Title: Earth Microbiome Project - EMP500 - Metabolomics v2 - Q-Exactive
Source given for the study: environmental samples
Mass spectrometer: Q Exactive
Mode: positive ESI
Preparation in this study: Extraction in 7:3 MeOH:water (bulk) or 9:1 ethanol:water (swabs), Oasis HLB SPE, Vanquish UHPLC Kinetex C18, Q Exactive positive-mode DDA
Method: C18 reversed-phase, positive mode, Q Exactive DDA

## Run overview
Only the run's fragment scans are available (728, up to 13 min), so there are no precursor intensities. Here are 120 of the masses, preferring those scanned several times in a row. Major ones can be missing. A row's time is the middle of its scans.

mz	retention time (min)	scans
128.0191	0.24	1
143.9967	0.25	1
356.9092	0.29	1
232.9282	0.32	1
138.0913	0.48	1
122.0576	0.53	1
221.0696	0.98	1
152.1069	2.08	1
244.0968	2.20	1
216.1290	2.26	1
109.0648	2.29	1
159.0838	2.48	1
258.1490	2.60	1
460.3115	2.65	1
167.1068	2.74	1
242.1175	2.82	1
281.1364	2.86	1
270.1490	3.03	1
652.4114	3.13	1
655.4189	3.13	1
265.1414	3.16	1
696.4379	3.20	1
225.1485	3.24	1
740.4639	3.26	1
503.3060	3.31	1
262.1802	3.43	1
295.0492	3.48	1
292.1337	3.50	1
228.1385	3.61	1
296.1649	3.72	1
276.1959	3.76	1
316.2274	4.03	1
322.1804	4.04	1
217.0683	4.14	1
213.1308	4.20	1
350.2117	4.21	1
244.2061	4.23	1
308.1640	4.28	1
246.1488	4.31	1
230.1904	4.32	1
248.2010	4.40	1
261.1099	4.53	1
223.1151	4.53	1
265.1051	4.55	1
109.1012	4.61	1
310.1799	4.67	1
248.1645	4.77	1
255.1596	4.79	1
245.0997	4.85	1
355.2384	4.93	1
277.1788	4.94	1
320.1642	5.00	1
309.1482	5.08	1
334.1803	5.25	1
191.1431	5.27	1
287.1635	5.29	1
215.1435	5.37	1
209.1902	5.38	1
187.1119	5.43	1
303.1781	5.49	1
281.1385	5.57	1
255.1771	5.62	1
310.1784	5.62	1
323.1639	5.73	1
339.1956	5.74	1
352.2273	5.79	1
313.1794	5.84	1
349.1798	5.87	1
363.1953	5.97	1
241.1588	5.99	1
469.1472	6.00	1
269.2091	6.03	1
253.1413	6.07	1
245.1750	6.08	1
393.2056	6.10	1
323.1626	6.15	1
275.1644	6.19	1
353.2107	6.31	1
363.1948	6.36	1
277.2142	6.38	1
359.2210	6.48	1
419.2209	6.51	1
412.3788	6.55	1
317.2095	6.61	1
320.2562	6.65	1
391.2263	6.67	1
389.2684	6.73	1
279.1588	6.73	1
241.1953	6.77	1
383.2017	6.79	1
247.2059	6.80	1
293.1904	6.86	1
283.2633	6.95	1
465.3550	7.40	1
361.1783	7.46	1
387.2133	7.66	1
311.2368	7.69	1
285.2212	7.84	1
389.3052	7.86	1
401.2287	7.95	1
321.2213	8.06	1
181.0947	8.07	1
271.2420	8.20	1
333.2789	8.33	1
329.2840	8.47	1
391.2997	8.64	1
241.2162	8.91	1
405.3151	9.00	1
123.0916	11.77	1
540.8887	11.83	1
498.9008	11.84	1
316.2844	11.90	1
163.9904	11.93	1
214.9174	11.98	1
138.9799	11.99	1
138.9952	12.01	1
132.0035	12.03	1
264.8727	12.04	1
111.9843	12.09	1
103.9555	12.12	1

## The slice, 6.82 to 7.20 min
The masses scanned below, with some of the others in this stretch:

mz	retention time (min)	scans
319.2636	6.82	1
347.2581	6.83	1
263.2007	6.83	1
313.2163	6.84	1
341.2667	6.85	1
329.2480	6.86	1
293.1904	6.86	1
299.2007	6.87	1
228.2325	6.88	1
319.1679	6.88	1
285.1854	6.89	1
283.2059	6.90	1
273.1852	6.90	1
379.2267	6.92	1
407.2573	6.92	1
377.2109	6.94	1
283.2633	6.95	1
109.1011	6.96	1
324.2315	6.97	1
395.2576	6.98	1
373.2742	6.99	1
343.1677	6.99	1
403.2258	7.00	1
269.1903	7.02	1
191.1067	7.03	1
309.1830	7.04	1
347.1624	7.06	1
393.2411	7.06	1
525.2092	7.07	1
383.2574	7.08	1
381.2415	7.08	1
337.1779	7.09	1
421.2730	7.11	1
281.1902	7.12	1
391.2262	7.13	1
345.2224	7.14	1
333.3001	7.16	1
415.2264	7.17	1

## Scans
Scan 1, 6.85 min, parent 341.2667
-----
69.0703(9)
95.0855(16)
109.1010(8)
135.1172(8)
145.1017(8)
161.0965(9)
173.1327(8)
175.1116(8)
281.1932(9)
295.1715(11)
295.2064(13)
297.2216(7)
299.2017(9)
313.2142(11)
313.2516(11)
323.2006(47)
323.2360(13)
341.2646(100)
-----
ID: The ion is C18H38NaO4+. Another ion of the same compound would help confirm this.

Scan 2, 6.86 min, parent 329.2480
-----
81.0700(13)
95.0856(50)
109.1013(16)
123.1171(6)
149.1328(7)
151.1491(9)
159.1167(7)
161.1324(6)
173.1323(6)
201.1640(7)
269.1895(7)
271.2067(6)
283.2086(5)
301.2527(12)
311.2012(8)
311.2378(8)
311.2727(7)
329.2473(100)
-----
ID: The ion is C22H33O2+. (p = 1.00).
Peaks: 329.2473 = C22H33O2+ (precursor); 311.2378 = C22H31O+ (loss of H2O); 301.2527 = C21H33O+ (loss of CO); 271.2067 = C19H27O+ (loss of C3H6O); 269.1895 = C19H25O+ (loss of C3H8O); 201.1640 = C15H21+; 173.1323 = C13H17+; 161.1324 = C12H17+; 159.1167 = C12H15+; 151.1491 = C11H19+; 149.1328 = C11H17+; 123.1171 = C9H15+; 109.1013 = C8H13+; 95.0856 = C7H11+; 81.0700 = C6H9+

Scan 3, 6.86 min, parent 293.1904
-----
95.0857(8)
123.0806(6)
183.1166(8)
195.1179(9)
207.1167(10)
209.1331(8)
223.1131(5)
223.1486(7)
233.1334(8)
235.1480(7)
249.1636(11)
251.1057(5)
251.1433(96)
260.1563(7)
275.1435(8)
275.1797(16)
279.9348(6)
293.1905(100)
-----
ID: Best ion formula, uncertain: C21H25O+. (p = 0.84).
Peaks: 293.1905 = C21H25O+ (precursor); 275.1797 = C21H23+ (loss of H2O); 251.1433 = C18H19O+ (loss of C3H6); 249.1636 = C19H21+ (loss of C2H4O); 235.1480 = C18H19+ (loss of C3H6O); 233.1334 = C18H17+ (loss of C3H8O); 223.1486 = C17H19+ (loss of C4H6O); 209.1331 = C16H17+ (loss of C5H8O); 207.1167 = C16H15+ (loss of C5H10O); 195.1179 = C15H15+ (loss of C6H10O); 183.1166 = C14H15+; 123.0806 = C8H11O+; 95.0857 = C7H11+

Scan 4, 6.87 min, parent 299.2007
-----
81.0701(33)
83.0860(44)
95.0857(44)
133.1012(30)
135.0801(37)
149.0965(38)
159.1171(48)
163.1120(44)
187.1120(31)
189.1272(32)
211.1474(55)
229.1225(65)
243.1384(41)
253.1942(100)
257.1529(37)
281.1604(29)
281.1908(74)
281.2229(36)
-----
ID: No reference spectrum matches. Formula: undetermined. Precursor loses H2O to 281.1908, C3H6 to 257.1529, CH2O2 to 253.1942, C4H8 to 243.1384. Low-mass fragments fit 163.1120 C11H15O+, 159.1171 C12H15+, 149.0965 C10H13O+, 135.0801 C9H11O+, 133.1012 C10H13+, 95.0857 C7H11+, 83.0860 C6H11+, 81.0701 C6H9+.

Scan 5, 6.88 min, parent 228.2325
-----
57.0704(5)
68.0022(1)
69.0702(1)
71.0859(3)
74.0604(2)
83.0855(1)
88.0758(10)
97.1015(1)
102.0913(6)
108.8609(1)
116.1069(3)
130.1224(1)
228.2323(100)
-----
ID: Tetradecanamide, CCCCCCCCCCCCCC(N)=O or a close isomer (C14H29NO, [M+H]+). (p = 0.92). Class: Fatty Acyls.
Peaks: 228.2323 = C14H30NO+ (precursor); 130.1224 = C7H16NO+ (loss of C7H14); 116.1069 = C6H14NO+; 102.0913 = C5H12NO+; 97.1015 = C7H13+; 88.0758 = C4H10NO+; 83.0855 = C6H11+; 74.0604 = C3H8NO+; 71.0859 = C5H11+; 69.0702 = C5H9+; 57.0704 = C4H9+

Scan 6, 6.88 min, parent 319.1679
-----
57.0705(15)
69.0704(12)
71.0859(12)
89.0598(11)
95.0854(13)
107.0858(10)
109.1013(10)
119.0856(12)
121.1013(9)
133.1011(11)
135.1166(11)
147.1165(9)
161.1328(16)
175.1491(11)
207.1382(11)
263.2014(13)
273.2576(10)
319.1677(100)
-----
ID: Best ion formula, uncertain: C20H24NaO2+. Another ion of the same compound would help confirm this. (p = 0.56).
Peaks: 319.1677 = C20H24NaO2+ (precursor); 207.1382 = C13H19O2+; 175.1491 = C13H19+; 161.1328 = C12H17+; 147.1165 = C11H15+; 135.1166 = C10H15+; 133.1011 = C10H13+; 121.1013 = C9H13+; 119.0856 = C9H11+; 109.1013 = C8H13+; 107.0858 = C8H11+; 95.0854 = C7H11+; 71.0859 = C5H11+; 69.0704 = C5H9+; 57.0705 = C4H9+

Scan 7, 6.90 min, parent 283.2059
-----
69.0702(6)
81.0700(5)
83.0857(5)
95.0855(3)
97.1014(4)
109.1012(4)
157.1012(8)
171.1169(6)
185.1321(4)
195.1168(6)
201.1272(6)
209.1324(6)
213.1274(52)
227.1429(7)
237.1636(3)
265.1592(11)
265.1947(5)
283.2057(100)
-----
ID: The ion is C20H27O+. (p = 1.00).
Peaks: 283.2057 = C20H27O+ (precursor); 265.1947 = C20H25+ (loss of H2O); 237.1636 = C18H21+ (loss of C2H6O); 227.1429 = C16H19O+ (loss of C4H8); 213.1274 = C15H17O+ (loss of C5H10); 209.1324 = C16H17+ (loss of C4H10O); 201.1272 = C14H17O+ (loss of C6H10); 195.1168 = C15H15+ (loss of C5H12O); 185.1321 = C14H17+ (loss of C6H10O); 171.1169 = C13H15+; 157.1012 = C12H13+; 109.1012 = C8H13+; 97.1014 = C7H13+; 95.0855 = C7H11+; 83.0857 = C6H11+; 81.0700 = C6H9+; 69.0702 = C5H9+

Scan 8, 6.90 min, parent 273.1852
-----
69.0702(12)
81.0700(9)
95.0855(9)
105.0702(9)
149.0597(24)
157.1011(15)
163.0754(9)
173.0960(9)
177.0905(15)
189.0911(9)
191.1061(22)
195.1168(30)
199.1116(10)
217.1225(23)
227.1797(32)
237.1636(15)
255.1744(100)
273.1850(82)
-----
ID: The ion is C18H25O2+. (p = 0.99).
Peaks: 273.1850 = C18H25O2+ (precursor); 255.1744 = C18H23O+ (loss of H2O); 237.1636 = C18H21+ (loss of 2 H2O); 227.1797 = C17H23+ (loss of CH2O2); 217.1225 = C14H17O2+ (loss of C4H8); 199.1116 = C14H15O+ (loss of C4H10O); 195.1168 = C15H15+; 191.1061 = C12H15O2+ (loss of C6H10); 189.0911 = C12H13O2+ (loss of C6H12); 177.0905 = C11H13O2+ (loss of C7H12); 173.0960 = C12H13O+; 163.0754 = C10H11O2+; 157.1011 = C12H13+; 149.0597 = C9H9O2+; 105.0702 = C8H9+; 95.0855 = C7H11+; 81.0700 = C6H9+; 69.0702 = C5H9+

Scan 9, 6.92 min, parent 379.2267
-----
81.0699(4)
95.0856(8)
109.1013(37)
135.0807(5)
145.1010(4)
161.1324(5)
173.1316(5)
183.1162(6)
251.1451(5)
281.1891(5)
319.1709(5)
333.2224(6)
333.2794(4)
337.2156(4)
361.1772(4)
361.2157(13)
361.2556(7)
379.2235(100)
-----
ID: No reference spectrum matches. Candidate ion formulas, none certain: C25H31O3+ 0.95. Under C25H31O3+: assigned ions: 361.2157 C25H29O2+, 337.2156 C23H29O2+, 333.2224 C24H29O+, 281.1891 C20H25O+, 183.1162 C14H15+, 173.1316 C13H17+, 161.1324 C12H17+, 145.1010 C11H13+, 135.0807 C9H11O+, 109.1013 C8H13+, 95.0856 C7H11+, 81.0699 C6H9+. Precursor loses H2O to 361.2157, C2H2O to 337.2156, CH2O2 to 333.2224.

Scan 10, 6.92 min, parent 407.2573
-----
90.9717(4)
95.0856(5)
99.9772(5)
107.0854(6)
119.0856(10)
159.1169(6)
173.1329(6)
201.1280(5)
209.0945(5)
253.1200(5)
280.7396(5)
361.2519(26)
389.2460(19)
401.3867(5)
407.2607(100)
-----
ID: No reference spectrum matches. Candidate ion formulas, none certain: C19H39N2O5S+ 0.32. Precursor loses H2O to 389.2460, CH2O2 to 361.2519. Low-mass fragments fit 173.1329 C13H17+, 159.1169 C12H15+, 119.0856 C9H11+, 107.0854 C8H11+, 95.0856 C7H11+.

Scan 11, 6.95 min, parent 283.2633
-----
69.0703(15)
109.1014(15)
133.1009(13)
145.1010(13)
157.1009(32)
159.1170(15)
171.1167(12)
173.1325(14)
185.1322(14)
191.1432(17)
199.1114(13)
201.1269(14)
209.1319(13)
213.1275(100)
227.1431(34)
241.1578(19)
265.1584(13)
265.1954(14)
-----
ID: Best ion formula, uncertain: C18H35O2+.

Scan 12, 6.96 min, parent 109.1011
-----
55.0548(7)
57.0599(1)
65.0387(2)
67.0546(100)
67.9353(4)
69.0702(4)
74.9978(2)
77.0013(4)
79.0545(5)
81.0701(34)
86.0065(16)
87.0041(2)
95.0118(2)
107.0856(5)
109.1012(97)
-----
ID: The ion is C8H13+. (p = 1.00).
Peaks: 109.1012 = C8H13+ (precursor); 81.0701 = C6H9+ (loss of C2H4); 79.0545 = C6H7+ (loss of C2H6); 67.0546 = C5H7+ (loss of C3H6); 55.0548 = C4H7+ (loss of C4H6)

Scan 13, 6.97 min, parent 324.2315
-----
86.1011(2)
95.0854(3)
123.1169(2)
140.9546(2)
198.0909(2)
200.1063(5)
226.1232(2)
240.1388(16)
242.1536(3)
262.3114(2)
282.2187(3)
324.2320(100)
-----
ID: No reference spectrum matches. Candidate ion formulas, none certain: C22H30NO+ 0.62. If right, neutral C22H29NO, [M+H]+. Under C22H30NO+: peaks explained: 242.1536 C16H20NO+, 240.1388 C16H18NO+, 226.1232 C15H16NO+, 200.1063 C13H14NO+, 198.0909 C13H12NO+, 123.1169 C9H15+, 95.0854 C7H11+.

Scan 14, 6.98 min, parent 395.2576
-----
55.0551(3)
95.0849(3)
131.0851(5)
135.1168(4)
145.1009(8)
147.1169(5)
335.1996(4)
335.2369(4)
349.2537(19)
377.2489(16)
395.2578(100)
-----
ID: The ion is C26H35O3+. (p = 0.95).
Peaks: 395.2578 = C26H35O3+ (precursor); 377.2489 = C26H33O2+ (loss of H2O); 349.2537 = C25H33O+ (loss of CH2O2); 335.2369 = C24H31O+ (loss of C2H4O2); 335.1996 = C23H27O2+ (loss of C3H8O); 147.1169 = C11H15+; 145.1009 = C11H13+; 135.1168 = C10H15+; 131.0851 = C10H11+; 95.0849 = C7H11+; 55.0551 = C4H7+

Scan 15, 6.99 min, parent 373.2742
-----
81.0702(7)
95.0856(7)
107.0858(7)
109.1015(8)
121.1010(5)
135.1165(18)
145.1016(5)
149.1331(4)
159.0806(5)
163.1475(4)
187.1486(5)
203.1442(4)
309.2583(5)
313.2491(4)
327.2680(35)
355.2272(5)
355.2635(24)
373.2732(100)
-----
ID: The ion is C24H37O3+. (p = 0.98).
Peaks: 373.2732 = C24H37O3+ (precursor); 355.2635 = C24H35O2+ (loss of H2O); 327.2680 = C23H35O+ (loss of CH2O2); 309.2583 = C23H33+ (loss of CH2O2 + H2O); 187.1486 = C14H19+; 163.1475 = C12H19+; 159.0806 = C11H11O+; 149.1331 = C11H17+; 145.1016 = C11H13+; 135.1165 = C10H15+; 121.1010 = C9H13+; 109.1015 = C8H13+; 107.0858 = C8H11+; 95.0856 = C7H11+; 81.0702 = C6H9+

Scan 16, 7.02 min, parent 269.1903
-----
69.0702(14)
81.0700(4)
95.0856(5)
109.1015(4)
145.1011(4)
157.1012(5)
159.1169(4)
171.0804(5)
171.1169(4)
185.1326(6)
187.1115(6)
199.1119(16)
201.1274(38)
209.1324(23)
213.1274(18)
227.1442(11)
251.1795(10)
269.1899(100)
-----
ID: The ion is C19H25O+. (p = 1.00).
Peaks: 269.1899 = C19H25O+ (precursor); 251.1795 = C19H23+ (loss of H2O); 213.1274 = C15H17O+ (loss of C4H8); 209.1324 = C16H17+ (loss of C3H8O); 201.1274 = C14H17O+ (loss of C5H8); 199.1119 = C14H15O+ (loss of C5H10); 187.1115 = C13H15O+ (loss of C6H10); 185.1326 = C14H17+ (loss of C5H8O); 171.1169 = C13H15+ (loss of C6H10O); 171.0804 = C12H11O+ (loss of C7H14); 159.1169 = C12H15+; 157.1012 = C12H13+; 145.1011 = C11H13+; 109.1015 = C8H13+; 95.0856 = C7H11+; 81.0700 = C6H9+; 69.0702 = C5H9+

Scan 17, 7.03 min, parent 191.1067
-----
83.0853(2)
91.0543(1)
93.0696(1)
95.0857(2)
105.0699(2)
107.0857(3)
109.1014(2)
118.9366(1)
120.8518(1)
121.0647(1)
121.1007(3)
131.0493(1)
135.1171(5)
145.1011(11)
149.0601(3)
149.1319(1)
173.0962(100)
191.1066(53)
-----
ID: The ion is C12H15O2+. (p = 1.00).
Peaks: 191.1066 = C12H15O2+ (precursor); 173.0962 = C12H13O+ (loss of H2O); 145.1011 = C11H13+ (loss of CH2O2); 135.1171 = C10H15+ (loss of C2O2)

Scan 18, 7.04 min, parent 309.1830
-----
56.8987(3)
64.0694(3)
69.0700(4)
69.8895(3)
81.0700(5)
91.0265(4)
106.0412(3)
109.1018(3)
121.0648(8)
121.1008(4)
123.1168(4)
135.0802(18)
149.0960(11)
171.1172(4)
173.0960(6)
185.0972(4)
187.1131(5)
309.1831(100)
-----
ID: Best ion formula, uncertain: C19H26NaO2+. Another ion of the same compound would help confirm this. (p = 0.74).
Peaks: 309.1831 = C19H26NaO2+ (precursor); 185.0972 = C13H13O+; 173.0960 = C12H13O+; 171.1172 = C13H15+; 149.0960 = C10H13O+; 135.0802 = C9H11O+; 123.1168 = C9H15+; 121.1008 = C9H13+; 121.0648 = C8H9O+; 109.1018 = C8H13+; 106.0412 = C7H6O+•; 81.0700 = C6H9+; 69.0700 = C5H9+

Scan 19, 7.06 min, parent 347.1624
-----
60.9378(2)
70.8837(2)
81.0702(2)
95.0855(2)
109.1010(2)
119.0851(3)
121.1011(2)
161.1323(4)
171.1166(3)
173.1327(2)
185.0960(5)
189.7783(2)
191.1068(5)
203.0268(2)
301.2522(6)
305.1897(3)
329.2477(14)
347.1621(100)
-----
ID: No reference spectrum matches. Formula: undetermined. Low-mass fragments fit 173.1327 C13H17+, 171.1166 C13H15+, 161.1323 C12H17+, 121.1011 C9H13+, 119.0851 C9H11+, 109.1010 C8H13+, 95.0855 C7H11+, 81.0702 C6H9+.

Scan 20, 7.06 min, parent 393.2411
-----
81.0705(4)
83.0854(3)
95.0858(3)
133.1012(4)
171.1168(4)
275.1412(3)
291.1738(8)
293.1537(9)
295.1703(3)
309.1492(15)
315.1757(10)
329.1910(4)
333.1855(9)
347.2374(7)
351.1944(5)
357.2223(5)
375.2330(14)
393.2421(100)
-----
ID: Best ion formula, uncertain: C19H38O6P+. This scan alone may not settle the call.

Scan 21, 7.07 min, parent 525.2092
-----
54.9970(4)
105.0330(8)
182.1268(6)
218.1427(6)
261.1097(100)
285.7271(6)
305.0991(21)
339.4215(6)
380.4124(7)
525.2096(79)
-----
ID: Ion C27H34NaO9+, likely [M+Na]+ of C27H34O9; structure open. (p = 0.83).
Peaks: 525.2096 = C27H34NaO9+ (precursor); 305.0991 = C14H18NaO6+; 261.1097 = C13H18NaO4+; 105.0330 = C7H5O+

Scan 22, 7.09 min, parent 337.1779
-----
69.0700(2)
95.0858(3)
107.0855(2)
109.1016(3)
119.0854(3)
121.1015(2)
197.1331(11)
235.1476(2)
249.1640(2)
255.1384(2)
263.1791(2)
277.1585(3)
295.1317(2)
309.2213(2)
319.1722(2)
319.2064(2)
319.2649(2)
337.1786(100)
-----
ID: Best ion formula, uncertain: C20H26NaO3+. (p = 0.64).
Peaks: 337.1786 = C20H26NaO3+ (precursor); 277.1585 = C20H21O+; 263.1791 = C20H23+; 255.1384 = C17H19O2+ (loss of C3H7NaO); 249.1640 = C19H21+; 235.1476 = C18H19+; 197.1331 = C15H17+; 121.1015 = C9H13+; 119.0854 = C9H11+; 109.1016 = C8H13+; 107.0855 = C8H11+; 95.0858 = C7H11+; 69.0700 = C5H9+

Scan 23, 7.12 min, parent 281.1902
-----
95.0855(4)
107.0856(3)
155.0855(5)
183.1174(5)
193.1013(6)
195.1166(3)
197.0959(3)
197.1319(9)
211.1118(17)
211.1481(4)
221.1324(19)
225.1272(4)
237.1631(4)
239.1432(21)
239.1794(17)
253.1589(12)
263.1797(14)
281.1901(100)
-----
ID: The ion is C20H25O+. (p = 0.99).
Peaks: 281.1901 = C20H25O+ (precursor); 263.1797 = C20H23+ (loss of H2O); 253.1589 = C18H21O+ (loss of C2H4); 239.1794 = C18H23+ (loss of C2H2O); 239.1432 = C17H19O+ (loss of C3H6); 237.1631 = C18H21+ (loss of C2H4O); 225.1272 = C16H17O+ (loss of C4H8); 221.1324 = C17H17+ (loss of C3H8O); 211.1481 = C16H19+ (loss of C4H6O); 211.1118 = C15H15O+ (loss of C5H10); 197.1319 = C15H17+ (loss of C5H8O); 197.0959 = C14H13O+ (loss of C6H12); 195.1166 = C15H15+ (loss of C5H10O); 193.1013 = C15H13+ (loss of C5H12O); 183.1174 = C14H15+ (loss of C6H10O); 155.0855 = C12H11+; 107.0856 = C8H11+; 95.0855 = C7H11+

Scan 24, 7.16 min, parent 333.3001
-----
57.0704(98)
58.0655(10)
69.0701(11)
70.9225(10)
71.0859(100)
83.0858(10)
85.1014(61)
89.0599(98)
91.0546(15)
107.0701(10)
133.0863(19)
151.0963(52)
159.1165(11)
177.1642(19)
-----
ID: [M+H]+ of C19H40O4; a weak lead is 2-[2-(2-tridecoxyethoxy)ethoxy]ethanol, CCCCCCCCCCCCCOCCOCCOCCO or something close to it. (p = 0.56). Class: Organooxygen compounds.
Peaks: 177.1642 = C13H21+; 151.0963 = C6H15O4+; 107.0701 = C4H11O3+; 91.0546 = C7H7+; 85.1014 = C6H13+; 83.0858 = C6H11+; 71.0859 = C5H11+; 69.0701 = C5H9+; 57.0704 = C4H9+

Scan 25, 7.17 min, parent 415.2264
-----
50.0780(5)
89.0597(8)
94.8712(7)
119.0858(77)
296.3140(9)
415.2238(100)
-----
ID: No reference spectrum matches. Candidate ion formulas, none certain: C28H31O3+ 0.42. Low-mass fragments fit 119.0858 C9H11+, 89.0597 C4H9O2+.

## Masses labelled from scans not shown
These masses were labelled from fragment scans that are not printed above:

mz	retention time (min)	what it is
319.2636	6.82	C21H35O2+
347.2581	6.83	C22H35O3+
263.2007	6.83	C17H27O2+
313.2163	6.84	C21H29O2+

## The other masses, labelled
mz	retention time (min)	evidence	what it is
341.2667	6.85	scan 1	probably C18H38NaO4+
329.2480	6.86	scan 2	C22H33O2+
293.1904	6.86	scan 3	tentatively C21H25O+
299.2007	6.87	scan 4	unassigned
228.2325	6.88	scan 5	Tetradecanamide or an isomer, C14H29NO [M+H]+, usually a lab contaminant
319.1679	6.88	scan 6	tentatively C20H24NaO2+
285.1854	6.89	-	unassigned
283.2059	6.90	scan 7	C20H27O+
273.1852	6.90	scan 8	C18H25O2+
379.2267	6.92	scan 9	unassigned
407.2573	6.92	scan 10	unassigned
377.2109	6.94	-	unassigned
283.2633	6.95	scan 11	tentatively C18H35O2+
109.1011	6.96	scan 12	C8H13+
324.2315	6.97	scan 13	unassigned
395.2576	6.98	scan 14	C26H35O3+
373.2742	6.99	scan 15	C24H37O3+
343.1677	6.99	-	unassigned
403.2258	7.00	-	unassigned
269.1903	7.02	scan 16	C19H25O+
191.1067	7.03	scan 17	C12H15O2+
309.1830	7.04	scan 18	tentatively C19H26NaO2+
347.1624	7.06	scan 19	unassigned
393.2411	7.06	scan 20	tentatively C19H38O6P+
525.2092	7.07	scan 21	probably C27H34O9 [M+Na]+
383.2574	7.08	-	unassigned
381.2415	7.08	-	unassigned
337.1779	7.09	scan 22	tentatively C20H26NaO3+
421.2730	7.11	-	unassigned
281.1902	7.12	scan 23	C20H25O+
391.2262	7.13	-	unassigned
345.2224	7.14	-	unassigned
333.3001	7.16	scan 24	tentatively 2-[2-(2-tridecoxyethoxy)ethoxy]ethanol or an isomer, C19H40O4 [M+H]+, usually a lab contaminant
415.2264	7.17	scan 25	unassigned